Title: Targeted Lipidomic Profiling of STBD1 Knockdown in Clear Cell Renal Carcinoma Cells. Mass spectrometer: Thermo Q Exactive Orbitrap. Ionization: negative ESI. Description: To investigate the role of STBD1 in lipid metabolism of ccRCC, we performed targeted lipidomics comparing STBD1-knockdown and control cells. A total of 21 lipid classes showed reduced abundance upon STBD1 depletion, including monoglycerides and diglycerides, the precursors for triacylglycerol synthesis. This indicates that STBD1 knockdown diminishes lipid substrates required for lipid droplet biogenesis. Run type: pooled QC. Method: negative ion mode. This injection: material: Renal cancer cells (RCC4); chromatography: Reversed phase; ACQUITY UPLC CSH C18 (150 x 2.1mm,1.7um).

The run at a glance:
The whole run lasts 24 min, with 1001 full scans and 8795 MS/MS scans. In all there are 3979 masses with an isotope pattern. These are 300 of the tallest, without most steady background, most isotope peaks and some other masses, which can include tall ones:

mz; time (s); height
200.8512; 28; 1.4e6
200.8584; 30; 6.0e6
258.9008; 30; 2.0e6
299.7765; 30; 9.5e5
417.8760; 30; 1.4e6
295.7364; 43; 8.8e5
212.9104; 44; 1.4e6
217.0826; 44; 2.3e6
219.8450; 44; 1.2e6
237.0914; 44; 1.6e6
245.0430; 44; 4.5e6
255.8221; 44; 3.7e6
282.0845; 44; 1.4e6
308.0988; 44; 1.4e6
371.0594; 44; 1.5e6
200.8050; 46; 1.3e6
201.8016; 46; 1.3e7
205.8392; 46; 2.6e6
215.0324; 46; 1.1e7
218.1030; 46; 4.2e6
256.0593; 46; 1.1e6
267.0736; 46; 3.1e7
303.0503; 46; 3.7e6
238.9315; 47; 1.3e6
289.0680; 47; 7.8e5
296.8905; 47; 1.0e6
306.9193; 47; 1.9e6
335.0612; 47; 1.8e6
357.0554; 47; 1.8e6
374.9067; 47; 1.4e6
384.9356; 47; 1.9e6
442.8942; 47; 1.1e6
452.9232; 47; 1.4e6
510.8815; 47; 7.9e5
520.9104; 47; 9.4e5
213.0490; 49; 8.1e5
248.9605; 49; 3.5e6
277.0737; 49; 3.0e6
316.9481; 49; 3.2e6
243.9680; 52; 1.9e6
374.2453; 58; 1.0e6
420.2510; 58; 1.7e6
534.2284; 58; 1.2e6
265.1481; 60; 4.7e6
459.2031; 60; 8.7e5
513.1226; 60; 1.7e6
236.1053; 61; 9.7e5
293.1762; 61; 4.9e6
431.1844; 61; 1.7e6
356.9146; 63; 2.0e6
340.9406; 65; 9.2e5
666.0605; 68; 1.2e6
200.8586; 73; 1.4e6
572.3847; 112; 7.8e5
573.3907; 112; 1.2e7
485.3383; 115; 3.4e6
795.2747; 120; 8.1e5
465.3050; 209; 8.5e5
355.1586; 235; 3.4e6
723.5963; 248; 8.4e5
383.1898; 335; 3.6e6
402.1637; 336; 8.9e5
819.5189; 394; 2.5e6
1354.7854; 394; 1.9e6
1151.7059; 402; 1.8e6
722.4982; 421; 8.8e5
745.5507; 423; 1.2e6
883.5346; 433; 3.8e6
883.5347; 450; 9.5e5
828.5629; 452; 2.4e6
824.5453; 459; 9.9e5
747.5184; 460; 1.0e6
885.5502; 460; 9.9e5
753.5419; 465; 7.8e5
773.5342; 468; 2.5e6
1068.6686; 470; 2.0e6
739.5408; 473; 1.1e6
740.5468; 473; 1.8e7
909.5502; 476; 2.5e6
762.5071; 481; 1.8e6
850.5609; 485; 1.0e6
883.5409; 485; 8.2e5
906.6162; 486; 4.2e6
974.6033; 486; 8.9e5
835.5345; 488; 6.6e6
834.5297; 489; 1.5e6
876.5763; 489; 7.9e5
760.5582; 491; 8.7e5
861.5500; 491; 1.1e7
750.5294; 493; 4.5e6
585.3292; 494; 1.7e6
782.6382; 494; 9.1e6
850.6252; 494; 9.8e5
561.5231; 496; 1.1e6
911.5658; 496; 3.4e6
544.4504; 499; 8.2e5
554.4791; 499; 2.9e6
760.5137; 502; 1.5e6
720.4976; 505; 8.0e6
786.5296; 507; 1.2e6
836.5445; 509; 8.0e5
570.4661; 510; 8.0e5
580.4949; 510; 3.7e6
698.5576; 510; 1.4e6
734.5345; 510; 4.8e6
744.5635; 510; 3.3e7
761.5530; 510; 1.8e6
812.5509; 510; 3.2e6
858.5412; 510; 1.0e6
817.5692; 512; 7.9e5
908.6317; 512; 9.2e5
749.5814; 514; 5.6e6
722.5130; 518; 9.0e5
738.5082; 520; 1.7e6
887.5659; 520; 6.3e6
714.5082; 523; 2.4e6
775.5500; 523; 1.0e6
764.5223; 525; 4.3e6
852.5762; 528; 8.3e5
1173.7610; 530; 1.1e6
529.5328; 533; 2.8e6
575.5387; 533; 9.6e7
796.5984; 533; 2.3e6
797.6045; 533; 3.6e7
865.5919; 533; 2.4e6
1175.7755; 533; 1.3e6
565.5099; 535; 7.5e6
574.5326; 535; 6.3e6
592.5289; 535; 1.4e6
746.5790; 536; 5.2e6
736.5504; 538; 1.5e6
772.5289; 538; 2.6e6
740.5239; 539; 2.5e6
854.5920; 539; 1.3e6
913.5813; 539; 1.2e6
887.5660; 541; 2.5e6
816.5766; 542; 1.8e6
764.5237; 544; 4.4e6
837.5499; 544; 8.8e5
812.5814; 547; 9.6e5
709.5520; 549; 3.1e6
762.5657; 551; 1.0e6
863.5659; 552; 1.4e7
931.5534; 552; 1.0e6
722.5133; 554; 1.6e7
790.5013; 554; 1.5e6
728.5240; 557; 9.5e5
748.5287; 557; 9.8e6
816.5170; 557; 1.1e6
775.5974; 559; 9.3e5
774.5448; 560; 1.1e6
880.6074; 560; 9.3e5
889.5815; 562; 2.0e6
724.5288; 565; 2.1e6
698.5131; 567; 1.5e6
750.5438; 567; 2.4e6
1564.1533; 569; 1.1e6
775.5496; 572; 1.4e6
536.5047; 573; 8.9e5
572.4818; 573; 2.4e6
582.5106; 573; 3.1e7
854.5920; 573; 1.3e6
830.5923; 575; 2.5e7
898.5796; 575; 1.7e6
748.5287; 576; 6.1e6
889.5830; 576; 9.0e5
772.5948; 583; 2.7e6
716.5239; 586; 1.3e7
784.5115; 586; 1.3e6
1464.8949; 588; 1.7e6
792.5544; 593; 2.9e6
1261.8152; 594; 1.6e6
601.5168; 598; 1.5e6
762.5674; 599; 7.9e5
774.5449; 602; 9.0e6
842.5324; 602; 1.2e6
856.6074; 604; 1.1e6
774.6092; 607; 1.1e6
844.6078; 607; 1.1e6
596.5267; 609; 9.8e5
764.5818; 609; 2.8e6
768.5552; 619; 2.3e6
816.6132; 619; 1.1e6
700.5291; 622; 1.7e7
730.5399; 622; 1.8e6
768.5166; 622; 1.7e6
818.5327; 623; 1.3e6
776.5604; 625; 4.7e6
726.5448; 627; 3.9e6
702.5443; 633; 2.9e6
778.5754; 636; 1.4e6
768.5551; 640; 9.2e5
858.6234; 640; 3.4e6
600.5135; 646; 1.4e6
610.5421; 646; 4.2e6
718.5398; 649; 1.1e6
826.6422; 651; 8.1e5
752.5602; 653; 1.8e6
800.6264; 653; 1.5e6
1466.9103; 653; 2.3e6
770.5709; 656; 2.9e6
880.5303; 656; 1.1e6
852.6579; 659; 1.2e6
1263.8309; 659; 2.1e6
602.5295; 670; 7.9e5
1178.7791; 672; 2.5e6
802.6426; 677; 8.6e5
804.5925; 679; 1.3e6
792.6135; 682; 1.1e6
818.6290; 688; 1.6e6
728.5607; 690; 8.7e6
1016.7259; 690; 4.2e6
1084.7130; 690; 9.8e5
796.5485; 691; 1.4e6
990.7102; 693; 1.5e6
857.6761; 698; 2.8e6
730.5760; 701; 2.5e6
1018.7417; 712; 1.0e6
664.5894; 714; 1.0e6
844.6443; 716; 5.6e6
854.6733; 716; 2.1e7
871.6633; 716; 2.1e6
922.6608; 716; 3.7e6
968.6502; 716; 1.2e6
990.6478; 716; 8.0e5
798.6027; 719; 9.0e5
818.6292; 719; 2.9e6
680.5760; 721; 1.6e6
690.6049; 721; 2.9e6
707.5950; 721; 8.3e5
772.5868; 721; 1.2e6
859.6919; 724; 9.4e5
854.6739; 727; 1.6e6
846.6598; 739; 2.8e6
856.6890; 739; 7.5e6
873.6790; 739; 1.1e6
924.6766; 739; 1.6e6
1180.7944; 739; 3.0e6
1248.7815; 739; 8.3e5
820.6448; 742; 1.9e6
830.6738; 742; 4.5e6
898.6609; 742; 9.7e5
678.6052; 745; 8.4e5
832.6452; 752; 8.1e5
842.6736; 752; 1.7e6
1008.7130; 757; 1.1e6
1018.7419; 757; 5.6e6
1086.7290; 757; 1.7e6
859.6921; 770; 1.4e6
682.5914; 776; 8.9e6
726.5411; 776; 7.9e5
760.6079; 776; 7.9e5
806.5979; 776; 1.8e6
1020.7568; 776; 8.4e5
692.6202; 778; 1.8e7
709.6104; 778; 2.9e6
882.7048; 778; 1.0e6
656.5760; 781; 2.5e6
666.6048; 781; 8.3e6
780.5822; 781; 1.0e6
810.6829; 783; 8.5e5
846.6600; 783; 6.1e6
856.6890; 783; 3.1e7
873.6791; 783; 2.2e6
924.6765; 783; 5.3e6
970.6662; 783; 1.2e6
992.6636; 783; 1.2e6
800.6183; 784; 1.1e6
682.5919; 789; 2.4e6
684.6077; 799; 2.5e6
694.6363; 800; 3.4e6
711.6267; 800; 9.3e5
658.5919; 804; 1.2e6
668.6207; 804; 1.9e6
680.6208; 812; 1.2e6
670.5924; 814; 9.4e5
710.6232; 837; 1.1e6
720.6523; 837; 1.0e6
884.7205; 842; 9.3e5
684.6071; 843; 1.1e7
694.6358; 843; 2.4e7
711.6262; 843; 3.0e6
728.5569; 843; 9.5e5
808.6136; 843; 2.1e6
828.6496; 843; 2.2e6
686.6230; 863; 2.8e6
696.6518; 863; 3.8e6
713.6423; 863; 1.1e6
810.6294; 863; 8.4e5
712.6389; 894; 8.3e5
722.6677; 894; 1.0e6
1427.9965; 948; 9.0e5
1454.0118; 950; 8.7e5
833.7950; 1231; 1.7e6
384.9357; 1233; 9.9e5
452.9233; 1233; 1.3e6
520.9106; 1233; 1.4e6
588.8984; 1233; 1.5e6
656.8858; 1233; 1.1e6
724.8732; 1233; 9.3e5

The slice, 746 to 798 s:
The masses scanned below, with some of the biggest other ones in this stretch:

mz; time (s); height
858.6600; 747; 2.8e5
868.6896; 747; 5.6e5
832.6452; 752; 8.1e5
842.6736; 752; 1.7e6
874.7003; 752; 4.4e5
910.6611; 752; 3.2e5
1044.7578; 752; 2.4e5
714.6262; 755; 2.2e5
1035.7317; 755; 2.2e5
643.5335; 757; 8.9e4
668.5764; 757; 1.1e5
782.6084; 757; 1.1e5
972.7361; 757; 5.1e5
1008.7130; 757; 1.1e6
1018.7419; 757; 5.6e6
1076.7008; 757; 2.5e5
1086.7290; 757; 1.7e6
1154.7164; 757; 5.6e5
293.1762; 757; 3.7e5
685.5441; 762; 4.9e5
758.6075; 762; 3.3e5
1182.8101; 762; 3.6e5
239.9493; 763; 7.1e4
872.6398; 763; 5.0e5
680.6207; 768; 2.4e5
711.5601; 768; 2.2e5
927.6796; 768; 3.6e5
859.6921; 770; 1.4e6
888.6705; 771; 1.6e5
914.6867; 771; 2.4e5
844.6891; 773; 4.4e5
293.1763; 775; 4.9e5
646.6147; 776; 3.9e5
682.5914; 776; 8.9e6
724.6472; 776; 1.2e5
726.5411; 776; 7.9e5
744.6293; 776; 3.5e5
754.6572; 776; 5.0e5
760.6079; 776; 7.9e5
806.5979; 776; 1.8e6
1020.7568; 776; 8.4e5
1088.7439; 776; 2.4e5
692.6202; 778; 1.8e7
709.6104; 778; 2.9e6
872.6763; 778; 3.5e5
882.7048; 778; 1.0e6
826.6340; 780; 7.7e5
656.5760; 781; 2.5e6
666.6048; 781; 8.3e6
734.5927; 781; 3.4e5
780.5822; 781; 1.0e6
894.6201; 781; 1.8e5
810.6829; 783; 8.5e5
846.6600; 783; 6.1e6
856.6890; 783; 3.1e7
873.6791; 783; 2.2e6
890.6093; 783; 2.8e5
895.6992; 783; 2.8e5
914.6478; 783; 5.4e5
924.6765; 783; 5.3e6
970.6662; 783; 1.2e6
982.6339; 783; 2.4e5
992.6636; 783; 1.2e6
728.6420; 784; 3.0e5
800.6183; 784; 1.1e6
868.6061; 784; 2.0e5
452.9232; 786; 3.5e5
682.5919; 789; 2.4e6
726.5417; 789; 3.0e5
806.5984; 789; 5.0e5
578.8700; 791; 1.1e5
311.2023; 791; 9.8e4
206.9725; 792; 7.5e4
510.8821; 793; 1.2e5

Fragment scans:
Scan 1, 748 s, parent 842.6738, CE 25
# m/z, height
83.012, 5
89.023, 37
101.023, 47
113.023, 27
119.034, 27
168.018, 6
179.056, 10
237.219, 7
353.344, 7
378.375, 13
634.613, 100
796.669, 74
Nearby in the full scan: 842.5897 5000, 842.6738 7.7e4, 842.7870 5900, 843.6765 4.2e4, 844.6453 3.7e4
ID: The ion is C48H92NO10-. Estimated probability 0.99.
Fragment ions:
- 179.056 C6H11O6-
- 378.375 C25H48NO-
- 634.613 C41H80NO3-
- 796.669 C47H90NO8- (CH2O2 lost)

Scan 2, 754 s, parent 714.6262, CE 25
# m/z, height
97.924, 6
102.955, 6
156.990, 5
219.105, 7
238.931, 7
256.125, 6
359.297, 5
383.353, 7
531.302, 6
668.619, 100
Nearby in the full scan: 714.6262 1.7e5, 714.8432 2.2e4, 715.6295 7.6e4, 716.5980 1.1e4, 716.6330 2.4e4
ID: The ion is C42H84NO7-. Estimated probability 1.00. Likely class: Sphingolipids.
Fragment ions:
- 383.353 C24H47O3-
- 668.619 C41H82NO5- (CH2O2 lost)

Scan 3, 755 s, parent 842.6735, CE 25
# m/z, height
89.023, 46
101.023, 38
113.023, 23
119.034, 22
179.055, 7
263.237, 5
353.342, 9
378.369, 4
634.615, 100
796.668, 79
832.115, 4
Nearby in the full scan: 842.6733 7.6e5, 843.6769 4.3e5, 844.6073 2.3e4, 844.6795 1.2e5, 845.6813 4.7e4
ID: The ion is C48H92NO10-. Estimated probability 0.99.
Fragment ions:
- 179.055 C6H11O6-
- 263.237 C18H31O-
- 353.342 C23H45O2-
- 634.615 C41H80NO3-
- 796.668 C47H90NO8- (CH2O2 lost)

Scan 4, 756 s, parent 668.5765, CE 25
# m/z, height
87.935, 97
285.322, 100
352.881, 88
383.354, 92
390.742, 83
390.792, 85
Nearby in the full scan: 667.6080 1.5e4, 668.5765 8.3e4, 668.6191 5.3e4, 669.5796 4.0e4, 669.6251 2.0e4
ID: Likely inorganic or metal-containing ion. Estimated probability 0.65.

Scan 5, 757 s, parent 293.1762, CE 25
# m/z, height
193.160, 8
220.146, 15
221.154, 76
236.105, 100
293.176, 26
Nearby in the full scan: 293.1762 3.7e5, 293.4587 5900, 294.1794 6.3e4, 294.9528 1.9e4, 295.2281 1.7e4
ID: The ion is C17H25O4-. Estimated probability 1.00.
Fragment ions:
- 193.160 C13H21O-
- 220.146 C14H20O2-•
- 221.154 C14H21O2- (C3H4O2 lost)
- 236.105 C13H16O4-•
- 293.176 C17H25O4- (precursor)

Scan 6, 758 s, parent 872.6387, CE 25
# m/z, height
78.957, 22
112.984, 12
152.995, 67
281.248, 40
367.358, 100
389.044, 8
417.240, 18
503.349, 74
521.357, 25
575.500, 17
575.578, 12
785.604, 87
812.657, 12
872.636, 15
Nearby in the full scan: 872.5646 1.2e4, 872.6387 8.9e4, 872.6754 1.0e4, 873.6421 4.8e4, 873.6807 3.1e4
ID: phosphatidylserine; PS 18:1_24:0; C48H92NO10P; [M-H]-. Chain lengths come from the fragments; sn-positions and double-bond positions are open.
Fragment ions:
- 152.995 C3H6O5P-
- 281.248 C18H33O2-
- 367.358 C24H47O2-
- 417.240 C21H38O6P-
- 575.578 C39H75O2-
- 872.636 C48H91NO10P- (precursor)

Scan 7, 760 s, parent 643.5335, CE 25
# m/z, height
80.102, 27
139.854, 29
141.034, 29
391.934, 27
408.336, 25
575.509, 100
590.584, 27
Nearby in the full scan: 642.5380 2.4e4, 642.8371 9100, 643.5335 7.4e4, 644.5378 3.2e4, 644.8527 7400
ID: Likely inorganic or metal-containing ion. Estimated probability 0.65.

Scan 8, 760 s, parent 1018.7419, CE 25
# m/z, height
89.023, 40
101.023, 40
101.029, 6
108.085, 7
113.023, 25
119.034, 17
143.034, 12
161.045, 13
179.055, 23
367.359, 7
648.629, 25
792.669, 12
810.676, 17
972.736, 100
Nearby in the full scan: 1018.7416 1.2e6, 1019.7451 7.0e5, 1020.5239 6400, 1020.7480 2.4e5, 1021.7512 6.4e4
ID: The ion is C55H104NO15-. Estimated probability 0.99. Likely class: Sphingolipids.
Fragment ions:
- 119.034 C4H7O4-
- 161.045 C6H9O5-
- 179.055 C6H11O6-
- 367.359 C24H47O2-
- 648.629 C42H82NO3-
- 810.676 C52H90O6-•
- 972.736 C54H102NO13- (CH2O2 lost)

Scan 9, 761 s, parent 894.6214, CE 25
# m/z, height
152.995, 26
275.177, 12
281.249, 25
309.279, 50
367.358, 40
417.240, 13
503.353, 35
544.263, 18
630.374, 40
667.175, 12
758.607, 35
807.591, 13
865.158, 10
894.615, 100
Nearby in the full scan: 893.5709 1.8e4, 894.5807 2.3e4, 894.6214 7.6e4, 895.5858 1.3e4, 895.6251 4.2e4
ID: [M+Na-2H]- of PS 42:1, C48H92NO10P. This ion alone may not settle the call. Estimated probability 0.91.
Fragment ions:
- 281.249 C18H33O2-
- 309.279 C20H37O2-
- 367.358 C24H47O2-
- 630.374 C30H58NNaO9P-
- 758.607 C43H85NO7P-
- 807.591 C47H84O8P-
- 894.615 C48H90NNaO10P- (precursor)

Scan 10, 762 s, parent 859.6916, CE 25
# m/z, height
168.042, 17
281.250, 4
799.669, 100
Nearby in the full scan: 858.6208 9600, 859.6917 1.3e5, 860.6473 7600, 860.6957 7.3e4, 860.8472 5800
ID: Lipid: SM 42:1;O2 (C47H95N2O6P, [M+HCOO]-).
Fragment ions:
- 168.042 C4H11NO4P-
- 799.669 C46H92N2O6P- (C2H4O2 lost)

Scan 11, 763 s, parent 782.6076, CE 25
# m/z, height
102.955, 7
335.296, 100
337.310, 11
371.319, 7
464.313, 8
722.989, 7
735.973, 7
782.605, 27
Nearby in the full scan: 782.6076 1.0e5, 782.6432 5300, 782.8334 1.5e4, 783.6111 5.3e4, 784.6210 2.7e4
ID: C45H85NO7P-; most likely C45H86NO7P as [M-H]-. No structure assigned. Estimated probability 0.97. Likely class: Glycerophospholipids.
Fragment ions:
- 335.296 C22H39O2-
- 337.310 C22H41O2-
- 464.313 C23H47NO6P-
- 782.605 C45H85NO7P- (precursor)

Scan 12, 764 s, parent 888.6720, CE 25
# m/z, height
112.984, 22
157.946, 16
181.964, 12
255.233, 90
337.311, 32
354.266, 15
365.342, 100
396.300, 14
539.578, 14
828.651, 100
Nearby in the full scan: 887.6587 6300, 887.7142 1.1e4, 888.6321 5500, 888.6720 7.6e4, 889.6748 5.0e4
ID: The fragments point to phosphatidylcholine: PC 16:0_24:1, C48H94NO8P, [M+HCOO]-.
Fragment ions:
- 255.233 C16H31O2-
- 337.311 C22H41O2-
- 365.342 C24H45O2-
- 539.578 C36H75O2-
- 828.651 C47H91NO8P- (C2H4O2 lost)

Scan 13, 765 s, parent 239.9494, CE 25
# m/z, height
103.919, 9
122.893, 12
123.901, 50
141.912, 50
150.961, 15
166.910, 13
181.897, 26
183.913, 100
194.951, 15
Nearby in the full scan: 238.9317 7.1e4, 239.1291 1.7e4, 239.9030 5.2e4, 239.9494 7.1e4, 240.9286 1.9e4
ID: Likely inorganic or metal-containing ion. Estimated probability 0.80.

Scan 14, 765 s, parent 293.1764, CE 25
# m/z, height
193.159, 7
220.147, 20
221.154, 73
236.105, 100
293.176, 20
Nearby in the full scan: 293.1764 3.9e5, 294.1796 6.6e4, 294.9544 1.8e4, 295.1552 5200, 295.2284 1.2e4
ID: The ion is C17H25O4-. Estimated probability 1.00.
Fragment ions:
- 193.159 C13H21O-
- 220.147 C14H20O2-•
- 221.154 C14H21O2- (C3H4O2 lost)
- 236.105 C13H16O4-•
- 293.176 C17H25O4- (precursor)

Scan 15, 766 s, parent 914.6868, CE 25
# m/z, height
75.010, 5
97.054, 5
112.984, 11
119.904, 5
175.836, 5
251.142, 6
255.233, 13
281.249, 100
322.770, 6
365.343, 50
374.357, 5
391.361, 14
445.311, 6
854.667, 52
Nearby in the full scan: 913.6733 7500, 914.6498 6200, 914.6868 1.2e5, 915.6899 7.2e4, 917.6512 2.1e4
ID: Fragments are those of a phosphatidylcholine. Mass fits PC 18:1_24:1, C50H96NO8P, as [M+HCOO]-.
Fragment ions:
- 251.142 C11H24O4P-
- 255.233 C16H31O2-
- 281.249 C18H33O2-
- 365.343 C24H45O2-
- 445.311 C31H41O2-

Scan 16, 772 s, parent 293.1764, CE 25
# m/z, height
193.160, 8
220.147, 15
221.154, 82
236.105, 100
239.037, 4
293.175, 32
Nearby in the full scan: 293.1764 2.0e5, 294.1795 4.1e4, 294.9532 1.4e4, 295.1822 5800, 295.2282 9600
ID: C17H25O4-; most likely C17H26O4 as [M-H]-. No structure assigned. Estimated probability 0.98.
Fragment ions:
- 193.160 C13H21O-
- 220.147 C14H20O2-•
- 221.154 C14H21O2- (C3H4O2 lost)
- 236.105 C13H16O4-•
- 293.175 C17H25O4- (precursor)
Ranked candidates for C17H26O4 [M-H]-:
- CC(C)(C)C1=CC(O)(CCC(=O)O)C=C(C(C)(C)C)C1=O: 0.37
- CCOC(=O)C1=CC(O)(C(C)(C)C)C(=O)C(C(C)(C)C)=C1: 0.04
- (3,5-ditert-butyl-4-hydroxyphenyl) 3-hydroxypropanoate, CC(C)(C)c1cc(OC(=O)CCO)cc(C(C)(C)C)c1O: 0.04
- not listed: 0.55

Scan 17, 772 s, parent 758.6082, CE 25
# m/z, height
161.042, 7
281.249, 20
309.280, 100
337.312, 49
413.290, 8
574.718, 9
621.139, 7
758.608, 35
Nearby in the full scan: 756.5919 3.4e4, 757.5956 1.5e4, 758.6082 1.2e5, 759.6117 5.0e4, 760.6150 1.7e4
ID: The ion is C43H85NO7P-. Estimated probability 1.00. Likely class: Glycerophospholipids.
Fragment ions:
- 281.249 C18H33O2-
- 309.280 C20H37O2-
- 337.312 C22H41O2-
- 758.608 C43H85NO7P- (precursor)

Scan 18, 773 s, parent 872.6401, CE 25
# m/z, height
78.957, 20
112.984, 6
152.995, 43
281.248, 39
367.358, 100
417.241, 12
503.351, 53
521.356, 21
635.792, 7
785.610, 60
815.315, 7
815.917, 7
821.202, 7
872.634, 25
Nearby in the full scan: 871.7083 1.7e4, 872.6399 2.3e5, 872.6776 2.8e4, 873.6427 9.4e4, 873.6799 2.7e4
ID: Fragments are those of a phosphatidylserine. Mass fits PS 18:1_24:0, C48H92NO10P, as [M-H]-. Chain lengths come from the fragments; sn-positions and double-bond positions are open.
Fragment ions:
- 152.995 C3H6O5P-
- 281.248 C18H33O2-
- 367.358 C24H47O2-
- 417.241 C21H38O6P-
- 503.351 C27H52O6P-
- 872.634 C48H91NO10P- (precursor)

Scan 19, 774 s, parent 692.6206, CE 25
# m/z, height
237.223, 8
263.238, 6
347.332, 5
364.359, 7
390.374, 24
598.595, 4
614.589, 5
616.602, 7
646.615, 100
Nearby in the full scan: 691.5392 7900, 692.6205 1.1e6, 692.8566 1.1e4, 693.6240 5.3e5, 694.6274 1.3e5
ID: The ion is C43H82NO5-. Estimated probability 1.00. Likely class: Sphingolipids.
Fragment ions:
- 237.223 C16H29O-
- 263.238 C18H31O-
- 347.332 C24H43O-
- 364.359 C24H46NO-
- 390.374 C26H48NO-
- 614.589 C41H76NO2- (C2H6O3 lost)
- 646.615 C42H80NO3- (CH2O2 lost)

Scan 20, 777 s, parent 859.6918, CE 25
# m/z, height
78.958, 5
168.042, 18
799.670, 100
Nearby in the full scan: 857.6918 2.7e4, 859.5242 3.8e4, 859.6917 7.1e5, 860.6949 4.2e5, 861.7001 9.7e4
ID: sphingomyelin; SM 42:1;O2; C47H95N2O6P; [M+HCOO]-.
Fragment ions:
- 168.042 C4H11NO4P-
- 799.670 C46H92N2O6P- (C2H4O2 lost)

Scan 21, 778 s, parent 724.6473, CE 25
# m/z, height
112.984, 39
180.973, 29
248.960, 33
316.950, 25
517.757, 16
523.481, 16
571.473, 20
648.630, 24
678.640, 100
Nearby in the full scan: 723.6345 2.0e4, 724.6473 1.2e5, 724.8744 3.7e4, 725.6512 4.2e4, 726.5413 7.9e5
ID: Tentative composition C44H86NO6-. Some main peaks are unassigned, so the spectrum may be mixed.

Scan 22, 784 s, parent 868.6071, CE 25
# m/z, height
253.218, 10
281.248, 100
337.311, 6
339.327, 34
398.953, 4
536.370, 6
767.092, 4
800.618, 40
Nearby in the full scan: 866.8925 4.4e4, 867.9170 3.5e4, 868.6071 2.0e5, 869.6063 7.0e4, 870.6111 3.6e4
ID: Tentatively the lipid PE 40:1 (C45H88NO8P, [M-H+HCOONa]-). This ion alone may not settle the call. Estimated probability 0.51.
Fragment ions:
- 253.218 C16H29O2-
- 281.248 C18H33O2-
- 337.311 C22H41O2-
- 339.327 C22H43O2-
- 536.370 C25H56NNaO7P-
- 800.618 C45H87NO8P- (CHNaO2 lost)

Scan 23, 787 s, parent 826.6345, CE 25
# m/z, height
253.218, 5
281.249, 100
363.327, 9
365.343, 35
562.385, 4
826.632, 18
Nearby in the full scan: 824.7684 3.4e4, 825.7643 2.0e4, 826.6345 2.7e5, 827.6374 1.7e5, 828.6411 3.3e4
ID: [M-H]- of PE 42:2, C47H90NO8P. Estimated probability 0.99.
Fragment ions:
- 253.218 C16H29O2-
- 281.249 C18H33O2-
- 363.327 C24H43O2-
- 365.343 C24H45O2-
- 826.632 C47H89NO8P- (precursor)

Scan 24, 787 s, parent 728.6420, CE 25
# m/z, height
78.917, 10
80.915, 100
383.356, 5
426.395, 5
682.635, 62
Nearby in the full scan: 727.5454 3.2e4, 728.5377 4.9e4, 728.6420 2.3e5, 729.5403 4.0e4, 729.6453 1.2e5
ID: Tentative composition C43H86NO7-. This spectrum alone may not be enough to confirm it. Some main peaks are unassigned, so the spectrum may be mixed.

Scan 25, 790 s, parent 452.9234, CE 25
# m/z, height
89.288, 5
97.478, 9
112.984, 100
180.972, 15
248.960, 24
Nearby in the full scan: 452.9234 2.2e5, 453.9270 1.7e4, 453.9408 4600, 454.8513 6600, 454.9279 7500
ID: Likely inorganic or metal-containing ion. Estimated probability 0.80.

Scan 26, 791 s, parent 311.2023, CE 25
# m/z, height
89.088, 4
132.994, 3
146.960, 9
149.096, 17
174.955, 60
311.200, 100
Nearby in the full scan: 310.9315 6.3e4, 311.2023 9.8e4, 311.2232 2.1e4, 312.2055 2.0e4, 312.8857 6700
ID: Tentative composition C21H27O2-.

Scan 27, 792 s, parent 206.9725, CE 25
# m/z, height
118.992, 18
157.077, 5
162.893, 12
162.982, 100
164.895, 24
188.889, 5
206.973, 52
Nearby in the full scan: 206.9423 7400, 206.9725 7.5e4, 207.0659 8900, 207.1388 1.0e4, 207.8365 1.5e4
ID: Likely inorganic or metal-containing ion. Estimated probability 0.80.

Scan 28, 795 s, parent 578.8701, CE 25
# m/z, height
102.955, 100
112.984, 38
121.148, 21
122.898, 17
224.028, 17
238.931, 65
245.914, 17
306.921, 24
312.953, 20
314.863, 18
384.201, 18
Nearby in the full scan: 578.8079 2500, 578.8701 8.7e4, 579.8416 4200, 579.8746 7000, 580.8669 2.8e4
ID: Likely inorganic or metal-containing ion. Estimated probability 0.80.

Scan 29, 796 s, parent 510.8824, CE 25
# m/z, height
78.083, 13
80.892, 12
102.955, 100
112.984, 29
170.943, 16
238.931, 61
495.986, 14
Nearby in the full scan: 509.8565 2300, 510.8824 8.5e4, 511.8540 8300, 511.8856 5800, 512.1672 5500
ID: Likely inorganic or metal-containing ion. Estimated probability 0.80.

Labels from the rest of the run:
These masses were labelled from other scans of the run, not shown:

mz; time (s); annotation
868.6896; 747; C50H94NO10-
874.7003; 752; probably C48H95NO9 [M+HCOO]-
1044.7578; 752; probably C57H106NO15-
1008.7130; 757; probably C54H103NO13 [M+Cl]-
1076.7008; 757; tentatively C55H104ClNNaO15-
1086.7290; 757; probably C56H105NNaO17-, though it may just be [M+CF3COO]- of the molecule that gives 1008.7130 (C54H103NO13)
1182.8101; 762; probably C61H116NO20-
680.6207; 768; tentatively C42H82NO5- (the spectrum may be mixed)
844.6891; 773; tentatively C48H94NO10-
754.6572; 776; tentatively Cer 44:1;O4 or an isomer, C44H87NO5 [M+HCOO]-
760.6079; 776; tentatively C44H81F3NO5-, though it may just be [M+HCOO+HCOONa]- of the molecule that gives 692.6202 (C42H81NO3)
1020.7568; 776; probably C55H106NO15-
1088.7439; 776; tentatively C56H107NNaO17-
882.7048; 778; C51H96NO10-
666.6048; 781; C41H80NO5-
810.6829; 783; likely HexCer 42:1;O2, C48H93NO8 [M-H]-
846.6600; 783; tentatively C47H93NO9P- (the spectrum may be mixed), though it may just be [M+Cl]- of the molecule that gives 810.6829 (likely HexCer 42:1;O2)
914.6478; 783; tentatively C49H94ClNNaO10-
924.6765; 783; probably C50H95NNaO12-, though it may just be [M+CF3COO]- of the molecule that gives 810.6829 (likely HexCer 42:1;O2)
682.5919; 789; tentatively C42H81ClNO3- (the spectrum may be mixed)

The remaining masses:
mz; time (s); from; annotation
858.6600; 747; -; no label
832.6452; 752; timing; probably [M+Cl]- of the molecule that gives 842.6736 (C47H91NO8)
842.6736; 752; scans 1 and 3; C48H92NO10-, which with 832.6452 and 910.6611 fits [M+HCOO]- of C47H91NO8
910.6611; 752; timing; probably [M+HCOO+HCOONa]- of the molecule that gives 842.6736 (C47H91NO8)
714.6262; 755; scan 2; C42H84NO7-
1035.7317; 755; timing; probably [M+NO3]- of the molecule that gives 1008.7130 (C54H103NO13)
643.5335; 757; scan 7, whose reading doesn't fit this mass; no label
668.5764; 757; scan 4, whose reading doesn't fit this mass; no label
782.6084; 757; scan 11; probably C45H86NO7P [M-H]-
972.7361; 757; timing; probably [M-H]- of the molecule that gives 1008.7130 (C54H103NO13)
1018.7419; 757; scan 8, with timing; probably [M+HCOO]- of the molecule that gives 1008.7130 (C54H103NO13)
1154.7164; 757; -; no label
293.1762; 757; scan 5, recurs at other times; C17H25O4- (perhaps background, or a peak's tail)
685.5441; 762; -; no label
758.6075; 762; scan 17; C43H85NO7P-
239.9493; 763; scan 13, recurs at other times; probably an inorganic or metal-containing ion (perhaps background, or a peak's tail)
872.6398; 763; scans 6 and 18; PS 18:1_24:0, C48H92NO10P [M-H]-
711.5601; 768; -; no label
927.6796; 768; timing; probably [M+HCOO+HCOONa]- of the molecule that gives 859.6921 (SM 42:1;O2)
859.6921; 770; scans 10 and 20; SM 42:1;O2, C47H95N2O6P [M+HCOO]-
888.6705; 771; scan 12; PC 16:0_24:1, C48H94NO8P [M+HCOO]-
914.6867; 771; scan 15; PC 18:1_24:1, C50H96NO8P [M+HCOO]-
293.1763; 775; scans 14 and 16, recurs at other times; probably C17H26O4 [M-H]- (perhaps background, or a peak's tail)
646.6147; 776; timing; probably [M-H]- of the molecule that gives 692.6202 (C42H81NO3)
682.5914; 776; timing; probably [M+Cl]- of the molecule that gives 692.6202 (C42H81NO3)
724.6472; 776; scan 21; tentatively C44H86NO6- (the spectrum may be mixed)
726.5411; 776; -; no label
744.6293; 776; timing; probably [M+Cl]- of the molecule that gives 754.6572 (tentatively Cer 44:1;O4 or an isomer)
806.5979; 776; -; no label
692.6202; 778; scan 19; C43H82NO5-, which with 646.6147, 682.5914 and 709.6104 fits [M+HCOO]- of C42H81NO3
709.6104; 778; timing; probably [M+NO3]- of the molecule that gives 692.6202 (C42H81NO3)
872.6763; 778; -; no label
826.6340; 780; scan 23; PE 42:2, C47H90NO8P [M-H]-
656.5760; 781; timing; probably [M+Cl]- of the molecule that gives 666.6048 (C40H79NO3)
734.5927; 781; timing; probably [M+HCOO+HCOONa]- of the molecule that gives 666.6048 (C40H79NO3)
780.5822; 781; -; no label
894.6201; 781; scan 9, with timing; likely PS 42:1, C48H92NO10P [M+Na-2H]-, though it may just be [M-H+HCOONa]- of the molecule that gives 826.6340 (PE 42:2)
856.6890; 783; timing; probably [M+HCOO]- of the molecule that gives 810.6829 (likely HexCer 42:1;O2)
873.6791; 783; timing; probably [M+NO3]- of the molecule that gives 810.6829 (likely HexCer 42:1;O2)
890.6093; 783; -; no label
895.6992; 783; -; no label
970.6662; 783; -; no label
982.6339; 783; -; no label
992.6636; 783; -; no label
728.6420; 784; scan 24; tentatively C43H86NO7- (the spectrum may be mixed)
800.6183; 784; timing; probably [M-H]- of the molecule that gives 868.6061 (tentatively PE 40:1)
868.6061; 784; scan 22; tentatively PE 40:1, C45H88NO8P [M-H+HCOONa]-
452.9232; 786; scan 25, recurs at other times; probably an inorganic or metal-containing ion (perhaps background, or a peak's tail)
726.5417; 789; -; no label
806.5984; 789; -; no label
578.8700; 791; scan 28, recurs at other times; probably an inorganic or metal-containing ion (perhaps background, or a peak's tail)
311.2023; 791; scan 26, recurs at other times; tentatively C21H27O2- (perhaps background, or a peak's tail)
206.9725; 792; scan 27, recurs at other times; probably an inorganic or metal-containing ion (perhaps background, or a peak's tail)
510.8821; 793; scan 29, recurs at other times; probably an inorganic or metal-containing ion (perhaps background, or a peak's tail)

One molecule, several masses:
- At 752 s, 3 masses probably come from one molecule, C47H91NO8: 842.6736 [M+HCOO]-, 832.6452 [M+Cl]- and 910.6611 [M+HCOO+HCOONa]-.
- At 757 s, 4 masses probably come from one molecule, C54H103NO13: 1008.7130 [M+Cl]-, 972.7361 [M-H]-, 1018.7419 [M+HCOO]- and 1035.7317 [M+NO3]-.
- At 770 s, 2 masses probably come from one molecule, SM 42:1;O2 (C47H95N2O6P): 859.6921 [M+HCOO]- and 927.6796 [M+HCOO+HCOONa]-.
- At 776 s, 2 masses probably come from one molecule, tentatively Cer 44:1;O4 or an isomer (C44H87NO5): 754.6572 [M+HCOO]- and 744.6293 [M+Cl]-.
- At 778 s, 4 masses probably come from one molecule, C42H81NO3: 692.6202 [M+HCOO]-, 646.6147 [M-H]-, 682.5914 [M+Cl]- and 709.6104 [M+NO3]-.
- At 781 s, 3 masses probably come from one molecule, C40H79NO3: 666.6048 [M+HCOO]-, 656.5760 [M+Cl]- and 734.5927 [M+HCOO+HCOONa]-.
- At 783 s, 3 masses probably come from one molecule, likely HexCer 42:1;O2 (C48H93NO8): 810.6829 [M-H]-, 856.6890 [M+HCOO]- and 873.6791 [M+NO3]-.
- At 784 s, 2 masses probably come from one molecule, tentatively PE 40:1 (C45H88NO8P): 868.6061 [M-H+HCOONa]- and 800.6183 [M-H]-.